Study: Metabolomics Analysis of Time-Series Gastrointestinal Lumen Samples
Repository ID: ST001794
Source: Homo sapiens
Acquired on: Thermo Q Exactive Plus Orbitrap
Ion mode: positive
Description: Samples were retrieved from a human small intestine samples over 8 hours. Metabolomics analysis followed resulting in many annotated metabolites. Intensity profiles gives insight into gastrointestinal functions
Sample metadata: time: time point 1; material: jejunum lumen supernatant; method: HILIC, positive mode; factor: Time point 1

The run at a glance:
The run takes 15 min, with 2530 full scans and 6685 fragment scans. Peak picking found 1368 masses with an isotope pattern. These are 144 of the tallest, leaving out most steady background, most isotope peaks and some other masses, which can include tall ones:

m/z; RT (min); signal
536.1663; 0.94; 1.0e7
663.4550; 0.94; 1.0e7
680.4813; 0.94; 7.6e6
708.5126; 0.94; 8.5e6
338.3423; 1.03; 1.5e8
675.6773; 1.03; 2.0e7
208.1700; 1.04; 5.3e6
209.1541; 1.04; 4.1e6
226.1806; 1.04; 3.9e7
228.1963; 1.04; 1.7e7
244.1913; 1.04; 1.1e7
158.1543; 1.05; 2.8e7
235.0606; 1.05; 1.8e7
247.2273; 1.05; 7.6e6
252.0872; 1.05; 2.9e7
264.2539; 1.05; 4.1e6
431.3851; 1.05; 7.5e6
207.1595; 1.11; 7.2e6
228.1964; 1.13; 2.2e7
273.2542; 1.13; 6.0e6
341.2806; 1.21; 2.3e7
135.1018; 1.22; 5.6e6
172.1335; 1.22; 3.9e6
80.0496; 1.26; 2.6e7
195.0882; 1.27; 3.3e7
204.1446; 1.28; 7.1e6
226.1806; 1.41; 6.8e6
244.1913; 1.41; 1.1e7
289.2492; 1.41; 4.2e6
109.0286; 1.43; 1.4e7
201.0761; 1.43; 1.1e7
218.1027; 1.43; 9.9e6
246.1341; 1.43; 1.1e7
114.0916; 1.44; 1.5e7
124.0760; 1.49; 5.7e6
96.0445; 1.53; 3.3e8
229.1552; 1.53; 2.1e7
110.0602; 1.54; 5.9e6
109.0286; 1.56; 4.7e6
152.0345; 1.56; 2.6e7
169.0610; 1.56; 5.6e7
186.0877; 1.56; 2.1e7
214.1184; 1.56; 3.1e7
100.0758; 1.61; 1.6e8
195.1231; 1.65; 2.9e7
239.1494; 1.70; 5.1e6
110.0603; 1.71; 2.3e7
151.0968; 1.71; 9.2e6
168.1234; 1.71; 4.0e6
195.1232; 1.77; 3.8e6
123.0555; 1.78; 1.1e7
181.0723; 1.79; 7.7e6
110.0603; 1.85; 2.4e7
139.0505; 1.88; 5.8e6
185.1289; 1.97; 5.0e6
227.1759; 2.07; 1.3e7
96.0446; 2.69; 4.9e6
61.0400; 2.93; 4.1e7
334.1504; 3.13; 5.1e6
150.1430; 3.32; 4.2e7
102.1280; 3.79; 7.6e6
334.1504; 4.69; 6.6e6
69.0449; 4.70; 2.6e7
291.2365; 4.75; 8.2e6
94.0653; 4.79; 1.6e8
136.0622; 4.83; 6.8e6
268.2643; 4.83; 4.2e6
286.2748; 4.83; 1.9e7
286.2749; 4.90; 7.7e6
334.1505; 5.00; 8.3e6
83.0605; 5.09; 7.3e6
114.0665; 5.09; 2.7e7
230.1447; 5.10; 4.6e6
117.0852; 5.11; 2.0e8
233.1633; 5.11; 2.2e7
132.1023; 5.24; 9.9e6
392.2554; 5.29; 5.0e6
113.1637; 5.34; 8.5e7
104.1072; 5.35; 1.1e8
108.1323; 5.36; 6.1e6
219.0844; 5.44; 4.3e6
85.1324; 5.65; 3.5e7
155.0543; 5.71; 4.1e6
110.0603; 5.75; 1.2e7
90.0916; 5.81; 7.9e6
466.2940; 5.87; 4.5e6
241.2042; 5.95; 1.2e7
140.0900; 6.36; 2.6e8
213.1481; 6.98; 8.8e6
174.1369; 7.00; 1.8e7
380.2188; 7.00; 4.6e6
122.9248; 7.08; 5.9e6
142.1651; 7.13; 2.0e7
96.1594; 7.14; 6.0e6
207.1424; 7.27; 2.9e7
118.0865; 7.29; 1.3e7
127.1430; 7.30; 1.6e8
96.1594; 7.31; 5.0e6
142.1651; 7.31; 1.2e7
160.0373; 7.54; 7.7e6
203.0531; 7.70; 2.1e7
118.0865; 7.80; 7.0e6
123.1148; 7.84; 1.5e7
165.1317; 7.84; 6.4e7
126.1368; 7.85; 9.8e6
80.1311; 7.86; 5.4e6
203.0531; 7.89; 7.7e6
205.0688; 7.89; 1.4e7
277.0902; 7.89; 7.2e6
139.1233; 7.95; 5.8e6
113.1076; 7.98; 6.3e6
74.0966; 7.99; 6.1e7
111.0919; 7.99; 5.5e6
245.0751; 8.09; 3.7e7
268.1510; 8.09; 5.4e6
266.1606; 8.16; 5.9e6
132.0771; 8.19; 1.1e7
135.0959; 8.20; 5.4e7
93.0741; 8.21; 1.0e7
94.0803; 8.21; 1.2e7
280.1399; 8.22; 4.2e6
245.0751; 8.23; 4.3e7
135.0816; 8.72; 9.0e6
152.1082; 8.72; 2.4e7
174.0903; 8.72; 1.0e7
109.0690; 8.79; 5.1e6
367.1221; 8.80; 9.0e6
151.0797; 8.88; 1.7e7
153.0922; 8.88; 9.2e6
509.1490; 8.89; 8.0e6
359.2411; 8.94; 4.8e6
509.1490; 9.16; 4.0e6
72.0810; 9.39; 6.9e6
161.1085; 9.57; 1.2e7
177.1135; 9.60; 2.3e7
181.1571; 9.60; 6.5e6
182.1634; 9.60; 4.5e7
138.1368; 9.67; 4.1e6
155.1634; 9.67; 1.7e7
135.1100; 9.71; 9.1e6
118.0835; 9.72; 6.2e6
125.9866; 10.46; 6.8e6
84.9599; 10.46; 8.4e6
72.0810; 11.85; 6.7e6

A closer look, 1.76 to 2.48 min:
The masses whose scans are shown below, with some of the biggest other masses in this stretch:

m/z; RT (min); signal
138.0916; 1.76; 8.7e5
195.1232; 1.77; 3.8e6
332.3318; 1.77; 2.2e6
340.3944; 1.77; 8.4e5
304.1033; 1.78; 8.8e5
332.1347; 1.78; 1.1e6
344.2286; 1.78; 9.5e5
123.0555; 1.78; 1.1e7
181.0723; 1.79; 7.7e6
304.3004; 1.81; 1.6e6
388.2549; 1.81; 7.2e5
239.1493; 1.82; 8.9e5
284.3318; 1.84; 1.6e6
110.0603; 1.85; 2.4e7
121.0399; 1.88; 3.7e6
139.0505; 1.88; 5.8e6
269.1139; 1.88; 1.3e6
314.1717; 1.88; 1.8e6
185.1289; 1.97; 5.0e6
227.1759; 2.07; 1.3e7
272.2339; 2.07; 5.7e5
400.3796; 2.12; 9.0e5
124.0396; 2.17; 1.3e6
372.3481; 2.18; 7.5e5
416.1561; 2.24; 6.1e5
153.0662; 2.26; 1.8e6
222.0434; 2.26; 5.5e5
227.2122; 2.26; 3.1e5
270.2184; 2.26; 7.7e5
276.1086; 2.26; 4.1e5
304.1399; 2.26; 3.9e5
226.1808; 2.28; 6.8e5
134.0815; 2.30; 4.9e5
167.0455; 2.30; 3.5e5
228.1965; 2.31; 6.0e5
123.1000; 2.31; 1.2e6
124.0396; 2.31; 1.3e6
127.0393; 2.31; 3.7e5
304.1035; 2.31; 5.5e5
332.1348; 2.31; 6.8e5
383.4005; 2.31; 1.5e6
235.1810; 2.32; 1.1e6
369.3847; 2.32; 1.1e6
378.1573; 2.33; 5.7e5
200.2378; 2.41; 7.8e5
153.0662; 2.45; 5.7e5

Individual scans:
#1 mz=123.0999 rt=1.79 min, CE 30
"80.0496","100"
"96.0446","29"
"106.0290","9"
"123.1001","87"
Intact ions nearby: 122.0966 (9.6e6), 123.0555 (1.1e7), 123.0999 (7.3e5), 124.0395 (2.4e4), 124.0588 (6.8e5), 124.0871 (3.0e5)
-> Likely formula C8H11N ([M+H]+, ion C8H12N+). What was isolated is the M+1 isotope of that ion. Confidence 0.70. The spectrum may be mixed.

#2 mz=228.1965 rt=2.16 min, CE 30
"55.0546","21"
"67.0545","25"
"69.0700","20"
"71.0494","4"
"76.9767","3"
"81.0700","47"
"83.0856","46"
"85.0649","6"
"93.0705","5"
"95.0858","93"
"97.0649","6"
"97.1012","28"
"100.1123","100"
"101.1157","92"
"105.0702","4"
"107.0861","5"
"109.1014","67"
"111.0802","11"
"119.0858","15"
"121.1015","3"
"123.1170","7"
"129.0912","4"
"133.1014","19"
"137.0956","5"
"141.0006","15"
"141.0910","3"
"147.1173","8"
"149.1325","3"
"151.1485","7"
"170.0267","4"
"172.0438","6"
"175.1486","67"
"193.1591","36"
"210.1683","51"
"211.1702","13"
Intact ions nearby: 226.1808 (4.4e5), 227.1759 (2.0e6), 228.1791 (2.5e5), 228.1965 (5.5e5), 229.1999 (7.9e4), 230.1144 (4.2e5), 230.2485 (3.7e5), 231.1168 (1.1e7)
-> Likely formula C13H25NO2 ([M+H]+, ion C13H26NO2+). Confidence 0.85.
Structure candidates for C13H25NO2 [M+H]+, most likely first:
  13-aminotridec-8-enoic acid, NCCCCC=CCCCCCCC(=O)O, p=0.42
  something else, p=0.58
Assigned peaks:
  m/z 55.0546 C4H7+
  m/z 67.0545 C5H7+
  m/z 69.0700 C5H9+
  m/z 81.0700 C6H9+
  m/z 83.0856 C6H11+
  m/z 85.0649 C5H9O+
  m/z 93.0705 C7H9+
  m/z 95.0858 C7H11+
  m/z 97.0649 C6H9O+
  m/z 97.1012 C7H13+
  m/z 100.1123 C6H14N+
  m/z 105.0702 C8H9+
  m/z 107.0861 C8H11+
  m/z 109.1014 C8H13+
  m/z 111.0802 C7H11O+
  m/z 119.0858 C9H11+
  m/z 123.1170 C9H15+
  m/z 133.1014 C10H13+
  m/z 147.1173 C11H15+
  m/z 151.1485 C11H19+ (loss of C2H7NO2)
  m/z 175.1486 C13H19+ (loss of 2 H2O + NH3)
  m/z 193.1591 C13H21O+ (loss of H2O + NH3)

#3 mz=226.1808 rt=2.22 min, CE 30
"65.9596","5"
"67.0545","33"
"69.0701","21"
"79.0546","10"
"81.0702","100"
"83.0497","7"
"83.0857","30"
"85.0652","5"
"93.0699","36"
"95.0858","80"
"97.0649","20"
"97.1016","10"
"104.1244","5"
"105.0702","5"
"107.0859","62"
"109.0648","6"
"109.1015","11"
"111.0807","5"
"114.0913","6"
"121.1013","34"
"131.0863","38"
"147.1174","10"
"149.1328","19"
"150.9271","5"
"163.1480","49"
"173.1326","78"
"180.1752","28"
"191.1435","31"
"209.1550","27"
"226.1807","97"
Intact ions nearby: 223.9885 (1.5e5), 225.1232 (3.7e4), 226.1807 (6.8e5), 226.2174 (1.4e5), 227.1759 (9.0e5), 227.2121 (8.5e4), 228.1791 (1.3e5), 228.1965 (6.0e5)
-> Level 3: related to the [M+H-H2O]+ ion of Brassylic acid, O=C(O)CCCCCCCCCCCC(=O)O, with +HN -O (-0.9840 Da). 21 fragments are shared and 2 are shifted. Ion formula C13H24NO2+. The scaffold is a hypothesis.
Assigned peaks:
  m/z 79.0546 C6H7+
  m/z 81.0702 C6H9+
  m/z 83.0497 C5H7O+
  m/z 83.0857 C6H11+
  m/z 85.0652 C5H9O+
  m/z 93.0699 C7H9+
  m/z 95.0858 C7H11+
  m/z 97.0649 C6H9O+
  m/z 97.1016 C7H13+
  m/z 105.0702 C8H9+
  m/z 107.0859 C8H11+
  m/z 109.1015 C8H13+
  m/z 111.0807 C7H11O+
  m/z 114.0913 C6H12NO+
  m/z 121.1013 C9H13+
  m/z 131.0863 C10H11+
  m/z 147.1174 C11H15+
  m/z 149.1328 C11H17+ (loss of C2H7NO2)
  m/z 163.1480 C12H19+ (loss of CH5NO2)
  m/z 173.1326 C13H17+ (loss of 2 H2O + NH3)
  m/z 180.1752 C12H22N+ (loss of CH2O2)
  m/z 191.1435 C13H19O+ (loss of H2O + NH3)
  m/z 209.1550 C13H21O2+ (loss of NH3)
  m/z 226.1807 precursor

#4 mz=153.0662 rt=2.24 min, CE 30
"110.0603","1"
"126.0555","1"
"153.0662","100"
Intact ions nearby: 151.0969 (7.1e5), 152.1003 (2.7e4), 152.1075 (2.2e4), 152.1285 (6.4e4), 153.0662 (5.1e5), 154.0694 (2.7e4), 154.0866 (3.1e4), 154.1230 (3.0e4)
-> Likely formula C7H8N2O2 ([M+H]+, ion C7H9N2O2+). Confidence 0.96.
Assigned peaks:
  m/z 110.0603 C6H8NO+ (loss of HNCO)
  m/z 126.0555 C6H8NO2+ (loss of HCN)
  m/z 153.0662 precursor

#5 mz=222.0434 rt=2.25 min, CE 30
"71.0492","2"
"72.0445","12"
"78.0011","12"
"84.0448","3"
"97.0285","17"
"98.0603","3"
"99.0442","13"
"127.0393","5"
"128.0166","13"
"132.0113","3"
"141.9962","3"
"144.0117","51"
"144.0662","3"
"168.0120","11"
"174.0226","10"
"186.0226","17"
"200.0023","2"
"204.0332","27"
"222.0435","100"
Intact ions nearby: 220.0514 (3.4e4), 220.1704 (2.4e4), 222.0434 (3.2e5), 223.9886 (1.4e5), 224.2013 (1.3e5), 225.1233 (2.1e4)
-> The ion is C7H12NO5S+. Confidence 0.95.
Assigned peaks:
  m/z 71.0492 C4H7O+
  m/z 72.0445 C3H6NO+
  m/z 78.0011 CH4NOS+
  m/z 84.0448 C4H6NO+
  m/z 97.0285 C5H5O2+
  m/z 98.0603 C5H8NO+
  m/z 99.0442 C5H7O2+
  m/z 127.0393 C6H7O3+ (loss of CH5NO2S)
  m/z 128.0166 C5H6NOS+ (loss of C2H6O4)
  m/z 132.0113 C4H6NO2S+ (loss of C3H6O3)
  m/z 141.9962 C5H4NO2S+
  m/z 144.0117 C5H6NO2S+ (loss of C2H6O3)
  m/z 144.0662 C6H10NO3+ (loss of CH2O2S)
  m/z 168.0120 C7H6NO2S+ (loss of 3 H2O)
  m/z 174.0226 C6H8NO3S+ (loss of CH4O2)
  m/z 186.0226 C7H8NO3S+ (loss of 2 H2O)
  m/z 204.0332 C7H10NO4S+ (loss of H2O)
  m/z 222.0435 precursor

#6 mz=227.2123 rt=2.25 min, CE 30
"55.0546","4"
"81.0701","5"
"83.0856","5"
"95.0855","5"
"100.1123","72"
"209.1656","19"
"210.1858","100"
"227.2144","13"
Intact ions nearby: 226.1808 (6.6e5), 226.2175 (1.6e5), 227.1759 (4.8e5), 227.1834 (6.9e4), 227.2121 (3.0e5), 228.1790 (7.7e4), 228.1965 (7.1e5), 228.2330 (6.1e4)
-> Likely formula C13H26N2O ([M+H]+, ion C13H27N2O+). Confidence 0.81. The spectrum may be mixed.
Assigned peaks:
  m/z 55.0546 C4H7+
  m/z 81.0701 C6H9+
  m/z 83.0856 C6H11+
  m/z 95.0855 C7H11+
  m/z 100.1123 C6H14N+
  m/z 210.1858 C13H24NO+ (loss of NH3)
  m/z 227.2144 precursor

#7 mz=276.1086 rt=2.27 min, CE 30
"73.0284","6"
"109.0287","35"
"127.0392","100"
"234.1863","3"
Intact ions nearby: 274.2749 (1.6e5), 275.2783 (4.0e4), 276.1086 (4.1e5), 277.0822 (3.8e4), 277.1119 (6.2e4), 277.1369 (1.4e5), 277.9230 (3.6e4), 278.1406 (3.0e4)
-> Likely formula C11H14O7 ([M+NH4]+, ion C11H18NO7+). Confidence 0.94. Class: Organooxygen compounds.
Structure candidates for C11H14O7 [M+NH4]+, most likely first:
  O=Cc1ccc(COC2OCC(O)C(O)C2O)o1, p=0.13
  2-(2,3-dihydroxyphenoxy)oxane-3,4,5-triol, Oc1cccc(OC2OCC(O)C(O)C2O)c1O, p=0.07
  something else, p=0.80
Assigned peaks:
  m/z 73.0284 C3H5O2+
  m/z 109.0287 C6H5O2+
  m/z 127.0392 C6H7O3+

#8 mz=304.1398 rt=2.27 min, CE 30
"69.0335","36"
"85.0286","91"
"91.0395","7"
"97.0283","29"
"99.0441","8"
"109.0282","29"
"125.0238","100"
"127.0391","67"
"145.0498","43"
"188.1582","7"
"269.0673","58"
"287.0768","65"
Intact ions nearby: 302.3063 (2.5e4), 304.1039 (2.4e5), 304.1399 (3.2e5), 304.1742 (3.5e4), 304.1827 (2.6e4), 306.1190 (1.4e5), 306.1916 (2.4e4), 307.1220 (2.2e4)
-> Likely formula C13H18O7 ([M+NH4]+, ion C13H22NO7+). Confidence 0.90.
Assigned peaks:
  m/z 69.0335 C4H5O+
  m/z 85.0286 C4H5O2+
  m/z 91.0395 C3H7O3+
  m/z 97.0283 C5H5O2+
  m/z 99.0441 C5H7O2+
  m/z 109.0282 C6H5O2+
  m/z 125.0238 C6H5O3+
  m/z 127.0391 C6H7O3+
  m/z 145.0498 C6H9O4+

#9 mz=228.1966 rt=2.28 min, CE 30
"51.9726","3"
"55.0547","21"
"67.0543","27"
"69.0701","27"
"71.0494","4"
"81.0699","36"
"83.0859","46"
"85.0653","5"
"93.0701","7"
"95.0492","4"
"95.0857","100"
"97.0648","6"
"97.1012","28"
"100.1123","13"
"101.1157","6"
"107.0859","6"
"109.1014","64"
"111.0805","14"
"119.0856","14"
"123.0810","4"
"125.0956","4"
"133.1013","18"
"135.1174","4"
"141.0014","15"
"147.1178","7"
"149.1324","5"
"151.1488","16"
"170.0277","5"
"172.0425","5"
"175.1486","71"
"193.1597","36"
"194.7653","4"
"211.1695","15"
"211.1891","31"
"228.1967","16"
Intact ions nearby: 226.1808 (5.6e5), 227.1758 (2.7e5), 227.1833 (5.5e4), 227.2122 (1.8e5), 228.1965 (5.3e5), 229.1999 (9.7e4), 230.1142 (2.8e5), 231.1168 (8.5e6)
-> The ion is C13H26NO2+. Confidence 1.00. Class: Fatty Acyls.
Assigned peaks:
  m/z 55.0547 C4H7+
  m/z 67.0543 C5H7+
  m/z 69.0701 C5H9+
  m/z 71.0494 C4H7O+
  m/z 81.0699 C6H9+
  m/z 83.0859 C6H11+
  m/z 85.0653 C5H9O+
  m/z 93.0701 C7H9+
  m/z 95.0857 C7H11+
  m/z 97.0648 C6H9O+
  m/z 97.1012 C7H13+
  m/z 100.1123 C6H14N+
  m/z 107.0859 C8H11+
  m/z 109.1014 C8H13+
  m/z 111.0805 C7H11O+
  m/z 119.0856 C9H11+
  m/z 123.0810 C8H11O+
  m/z 133.1013 C10H13+
  m/z 135.1174 C10H15+
  m/z 147.1178 C11H15+
  m/z 149.1324 C11H17+
  m/z 151.1488 C11H19+ (loss of C2H7NO2)
  m/z 175.1486 C13H19+ (loss of 2 H2O + NH3)
  m/z 193.1597 C13H21O+ (loss of H2O + NH3)
  m/z 211.1695 C13H23O2+ (loss of NH3)
  m/z 228.1967 precursor

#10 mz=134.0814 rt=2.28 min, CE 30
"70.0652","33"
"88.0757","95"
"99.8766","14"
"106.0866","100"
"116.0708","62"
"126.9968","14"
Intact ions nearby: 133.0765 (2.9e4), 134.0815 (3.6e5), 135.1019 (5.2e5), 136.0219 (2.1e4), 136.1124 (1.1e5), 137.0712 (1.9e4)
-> The ion is C5H12NO3+. Confidence 1.00. Class: Carboxylic acids and derivatives.
Assigned peaks:
  m/z 70.0652 C4H8N+ (loss of CH2O2 + H2O)
  m/z 88.0757 C4H10NO+ (loss of CH2O2)
  m/z 106.0866 C4H12NO2+ (loss of CO)
  m/z 116.0708 C5H10NO2+ (loss of H2O)

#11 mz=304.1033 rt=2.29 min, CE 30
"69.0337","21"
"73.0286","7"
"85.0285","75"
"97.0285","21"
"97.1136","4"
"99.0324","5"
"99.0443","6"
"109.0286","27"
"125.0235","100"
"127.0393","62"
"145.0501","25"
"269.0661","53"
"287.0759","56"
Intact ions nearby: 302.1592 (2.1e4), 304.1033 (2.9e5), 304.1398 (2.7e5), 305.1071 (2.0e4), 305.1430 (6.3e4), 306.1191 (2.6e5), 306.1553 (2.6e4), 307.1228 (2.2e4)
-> Likely formula C12H14O8 ([M+NH4]+, ion C12H18NO8+). Confidence 0.94.
Structure candidates for C12H14O8 [M+NH4]+, most likely first:
  O=Cc1ccc(C2OCC3OC(O)C(O)C(O)C3O2)o1 (in silico), p=0.11
  something else, p=0.89
Assigned peaks:
  m/z 69.0337 C4H5O+
  m/z 73.0286 C3H5O2+
  m/z 85.0285 C4H5O2+
  m/z 97.0285 C5H5O2+
  m/z 99.0443 C5H7O2+
  m/z 109.0286 C6H5O2+
  m/z 125.0235 C6H5O3+
  m/z 127.0393 C6H7O3+
  m/z 145.0501 C6H9O4+
  m/z 269.0661 C12H13O7+ (loss of H2O + NH3)
  m/z 287.0759 C12H15O8+ (loss of NH3)

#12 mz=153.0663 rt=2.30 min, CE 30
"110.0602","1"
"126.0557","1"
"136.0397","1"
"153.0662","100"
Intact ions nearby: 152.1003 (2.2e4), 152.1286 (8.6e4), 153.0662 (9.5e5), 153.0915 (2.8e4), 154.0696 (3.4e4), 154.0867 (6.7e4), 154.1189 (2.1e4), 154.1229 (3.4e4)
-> Likely formula C7H8N2O2 ([M+H]+, ion C7H9N2O2+). Confidence 0.92. Class: Pyridines and derivatives.
Structure candidates, most likely first:
  N1-Methyl-2-pyridone-5-carboxamide, Cn1cc(C(N)=O)ccc1=O as [M+H]+, p=0.48
  5-hydroxy-1-methylpyridin-1-ium-3-carboxamide, C[n+]1cc(O)cc(C(N)=O)c1 as [M]+, p=0.05
  something else, p=0.47
Assigned peaks:
  m/z 110.0602 C6H8NO+ (loss of HNCO)
  m/z 126.0557 C6H8NO2+ (loss of HCN)
  m/z 136.0397 C7H6NO2+ (loss of NH3)
  m/z 153.0662 precursor

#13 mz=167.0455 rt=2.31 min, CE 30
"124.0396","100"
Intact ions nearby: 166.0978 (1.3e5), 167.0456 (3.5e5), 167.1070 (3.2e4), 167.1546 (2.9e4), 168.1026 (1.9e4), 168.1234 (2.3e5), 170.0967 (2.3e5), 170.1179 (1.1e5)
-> Likely formula C7H6N2O3 ([M+H]+, ion C7H7N2O3+). Confidence 0.72.
Assigned peaks:
  m/z 124.0396 C6H6NO2+ (loss of HNCO)

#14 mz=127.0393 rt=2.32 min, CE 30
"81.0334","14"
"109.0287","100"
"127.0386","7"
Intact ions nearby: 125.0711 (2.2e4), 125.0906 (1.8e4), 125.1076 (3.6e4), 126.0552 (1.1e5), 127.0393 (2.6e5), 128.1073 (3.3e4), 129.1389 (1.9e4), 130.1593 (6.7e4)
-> The ion is C6H7O3+. Confidence 1.00.
Assigned peaks:
  m/z 81.0334 C5H5O+ (loss of CH2O2)
  m/z 109.0287 C6H5O2+ (loss of H2O)
  m/z 127.0386 precursor

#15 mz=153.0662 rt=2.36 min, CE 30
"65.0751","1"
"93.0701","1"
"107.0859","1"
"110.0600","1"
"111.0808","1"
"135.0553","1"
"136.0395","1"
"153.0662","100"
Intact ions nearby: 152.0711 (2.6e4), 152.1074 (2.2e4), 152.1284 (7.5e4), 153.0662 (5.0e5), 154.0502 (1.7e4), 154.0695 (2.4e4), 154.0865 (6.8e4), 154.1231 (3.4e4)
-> Likely formula C7H8N2O2 ([M+H]+, ion C7H9N2O2+).

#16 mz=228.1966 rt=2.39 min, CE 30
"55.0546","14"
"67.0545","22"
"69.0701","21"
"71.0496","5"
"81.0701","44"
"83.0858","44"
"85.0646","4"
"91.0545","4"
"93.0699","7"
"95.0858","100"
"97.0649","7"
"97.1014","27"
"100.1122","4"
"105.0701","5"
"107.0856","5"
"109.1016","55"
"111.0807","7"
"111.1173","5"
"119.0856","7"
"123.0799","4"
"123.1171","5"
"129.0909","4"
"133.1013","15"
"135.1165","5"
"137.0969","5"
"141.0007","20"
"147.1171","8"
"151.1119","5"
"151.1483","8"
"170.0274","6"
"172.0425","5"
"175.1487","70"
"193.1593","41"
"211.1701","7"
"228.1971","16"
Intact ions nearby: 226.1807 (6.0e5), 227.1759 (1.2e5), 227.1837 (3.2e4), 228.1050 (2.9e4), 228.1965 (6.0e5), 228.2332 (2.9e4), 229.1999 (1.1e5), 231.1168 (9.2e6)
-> The ion is C13H26NO2+. Confidence 1.00. Class: Fatty Acyls.
Assigned peaks:
  m/z 55.0546 C4H7+
  m/z 67.0545 C5H7+
  m/z 69.0701 C5H9+
  m/z 71.0496 C4H7O+
  m/z 81.0701 C6H9+
  m/z 83.0858 C6H11+
  m/z 93.0699 C7H9+
  m/z 95.0858 C7H11+
  m/z 97.0649 C6H9O+
  m/z 97.1014 C7H13+
  m/z 100.1122 C6H14N+
  m/z 105.0701 C8H9+
  m/z 107.0856 C8H11+
  m/z 109.1016 C8H13+
  m/z 111.0807 C7H11O+
  m/z 111.1173 C8H15+
  m/z 119.0856 C9H11+
  m/z 123.1171 C9H15+
  m/z 129.0909 C7H13O2+ (loss of C6H13N)
  m/z 133.1013 C10H13+
  m/z 135.1165 C10H15+
  m/z 147.1171 C11H15+
  m/z 151.1119 C10H15O+
  m/z 151.1483 C11H19+ (loss of C2H7NO2)
  m/z 175.1487 C13H19+ (loss of 2 H2O + NH3)
  m/z 193.1593 C13H21O+ (loss of H2O + NH3)
  m/z 211.1701 C13H23O2+ (loss of NH3)
  m/z 228.1971 precursor

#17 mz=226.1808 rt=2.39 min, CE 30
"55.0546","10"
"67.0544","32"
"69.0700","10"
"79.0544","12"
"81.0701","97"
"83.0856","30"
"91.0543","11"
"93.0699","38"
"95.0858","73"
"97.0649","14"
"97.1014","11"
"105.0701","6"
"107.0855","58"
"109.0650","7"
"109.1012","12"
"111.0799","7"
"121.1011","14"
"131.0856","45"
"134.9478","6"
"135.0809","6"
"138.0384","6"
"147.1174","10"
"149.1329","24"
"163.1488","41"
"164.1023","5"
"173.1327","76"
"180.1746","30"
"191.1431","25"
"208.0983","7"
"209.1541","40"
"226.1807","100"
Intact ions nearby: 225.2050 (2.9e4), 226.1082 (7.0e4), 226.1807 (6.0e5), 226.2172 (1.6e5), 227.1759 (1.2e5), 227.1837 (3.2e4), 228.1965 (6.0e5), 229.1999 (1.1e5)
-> The ion is C13H24NO2+. Confidence 1.00.
Assigned peaks:
  m/z 55.0546 C4H7+
  m/z 67.0544 C5H7+
  m/z 69.0700 C5H9+
  m/z 79.0544 C6H7+
  m/z 81.0701 C6H9+
  m/z 83.0856 C6H11+
  m/z 91.0543 C7H7+
  m/z 93.0699 C7H9+
  m/z 95.0858 C7H11+
  m/z 97.0649 C6H9O+
  m/z 97.1014 C7H13+
  m/z 105.0701 C8H9+
  m/z 107.0855 C8H11+
  m/z 109.0650 C7H9O+
  m/z 109.1012 C8H13+
  m/z 111.0799 C7H11O+
  m/z 121.1011 C9H13+
  m/z 131.0856 C10H11+
  m/z 147.1174 C11H15+
  m/z 149.1329 C11H17+ (loss of C2H7NO2)
  m/z 163.1488 C12H19+ (loss of CH5NO2)
  m/z 173.1327 C13H17+ (loss of 2 H2O + NH3)
  m/z 180.1746 C12H22N+ (loss of CH2O2)
  m/z 191.1431 C13H19O+ (loss of H2O + NH3)
  m/z 209.1541 C13H21O2+ (loss of NH3)
  m/z 226.1807 precursor

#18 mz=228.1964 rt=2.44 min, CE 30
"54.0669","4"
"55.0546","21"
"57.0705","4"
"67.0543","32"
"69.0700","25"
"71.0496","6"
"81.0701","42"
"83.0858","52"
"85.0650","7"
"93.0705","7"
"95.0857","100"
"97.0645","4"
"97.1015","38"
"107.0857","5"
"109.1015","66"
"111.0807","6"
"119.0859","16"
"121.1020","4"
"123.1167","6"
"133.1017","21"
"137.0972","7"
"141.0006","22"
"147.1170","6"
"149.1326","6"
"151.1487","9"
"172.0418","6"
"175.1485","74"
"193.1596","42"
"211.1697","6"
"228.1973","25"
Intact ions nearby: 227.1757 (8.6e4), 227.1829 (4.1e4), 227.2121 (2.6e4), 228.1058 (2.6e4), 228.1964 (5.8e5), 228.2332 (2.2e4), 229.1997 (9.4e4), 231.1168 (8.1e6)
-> The ion is C13H26NO2+. Confidence 1.00. Class: Fatty Acyls.
Assigned peaks:
  m/z 55.0546 C4H7+
  m/z 67.0543 C5H7+
  m/z 69.0700 C5H9+
  m/z 71.0496 C4H7O+
  m/z 81.0701 C6H9+
  m/z 83.0858 C6H11+
  m/z 85.0650 C5H9O+
  m/z 93.0705 C7H9+
  m/z 95.0857 C7H11+
  m/z 97.0645 C6H9O+
  m/z 97.1015 C7H13+
  m/z 107.0857 C8H11+
  m/z 109.1015 C8H13+
  m/z 111.0807 C7H11O+
  m/z 119.0859 C9H11+
  m/z 121.1020 C9H13+
  m/z 123.1167 C9H15+
  m/z 133.1017 C10H13+
  m/z 147.1170 C11H15+
  m/z 149.1326 C11H17+
  m/z 151.1487 C11H19+ (loss of C2H7NO2)
  m/z 175.1485 C13H19+ (loss of 2 H2O + NH3)
  m/z 193.1596 C13H21O+ (loss of H2O + NH3)
  m/z 211.1697 C13H23O2+ (loss of NH3)
  m/z 228.1973 precursor

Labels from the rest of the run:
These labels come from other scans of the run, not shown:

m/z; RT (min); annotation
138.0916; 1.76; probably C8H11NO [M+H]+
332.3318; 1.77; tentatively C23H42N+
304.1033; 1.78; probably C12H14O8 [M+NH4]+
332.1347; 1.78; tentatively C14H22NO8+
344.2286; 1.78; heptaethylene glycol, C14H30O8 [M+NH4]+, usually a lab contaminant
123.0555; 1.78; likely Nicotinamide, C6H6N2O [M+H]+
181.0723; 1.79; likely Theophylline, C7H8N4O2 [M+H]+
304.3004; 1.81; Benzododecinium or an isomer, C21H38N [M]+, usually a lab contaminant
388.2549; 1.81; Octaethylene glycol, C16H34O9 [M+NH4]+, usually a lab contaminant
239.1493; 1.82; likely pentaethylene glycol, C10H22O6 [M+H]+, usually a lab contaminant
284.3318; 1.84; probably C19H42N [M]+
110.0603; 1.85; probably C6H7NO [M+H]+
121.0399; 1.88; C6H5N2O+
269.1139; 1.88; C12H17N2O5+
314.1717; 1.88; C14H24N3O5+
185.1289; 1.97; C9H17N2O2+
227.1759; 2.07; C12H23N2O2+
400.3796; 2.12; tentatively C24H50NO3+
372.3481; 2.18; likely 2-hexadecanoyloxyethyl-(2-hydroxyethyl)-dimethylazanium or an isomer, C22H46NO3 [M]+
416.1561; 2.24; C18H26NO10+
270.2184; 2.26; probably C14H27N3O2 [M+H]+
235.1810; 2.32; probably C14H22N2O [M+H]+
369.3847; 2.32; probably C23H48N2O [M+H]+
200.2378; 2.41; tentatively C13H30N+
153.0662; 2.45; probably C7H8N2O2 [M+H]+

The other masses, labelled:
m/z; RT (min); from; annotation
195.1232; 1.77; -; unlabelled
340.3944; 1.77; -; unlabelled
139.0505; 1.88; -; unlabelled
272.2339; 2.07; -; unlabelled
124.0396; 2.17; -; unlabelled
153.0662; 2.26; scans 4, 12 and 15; probably C7H8N2O2 [M+H]+
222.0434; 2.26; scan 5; C7H12NO5S+
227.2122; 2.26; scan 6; probably C13H26N2O [M+H]+ (the spectrum may be mixed)
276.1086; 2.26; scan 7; probably C11H14O7 [M+NH4]+
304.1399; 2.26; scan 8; probably C13H18O7 [M+NH4]+
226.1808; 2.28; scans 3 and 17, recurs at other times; C13H24NO2+ (perhaps background, or a peak's tail)
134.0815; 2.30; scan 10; C5H12NO3+
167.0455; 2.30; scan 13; probably C7H6N2O3 [M+H]+
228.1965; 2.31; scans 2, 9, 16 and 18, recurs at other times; probably C13H25NO2 [M+H]+ (perhaps background, or a peak's tail)
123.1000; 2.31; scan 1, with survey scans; probably an isotope peak of 122.0967
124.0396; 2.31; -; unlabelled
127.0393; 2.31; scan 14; C6H7O3+
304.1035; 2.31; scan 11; probably C12H14O8 [M+NH4]+
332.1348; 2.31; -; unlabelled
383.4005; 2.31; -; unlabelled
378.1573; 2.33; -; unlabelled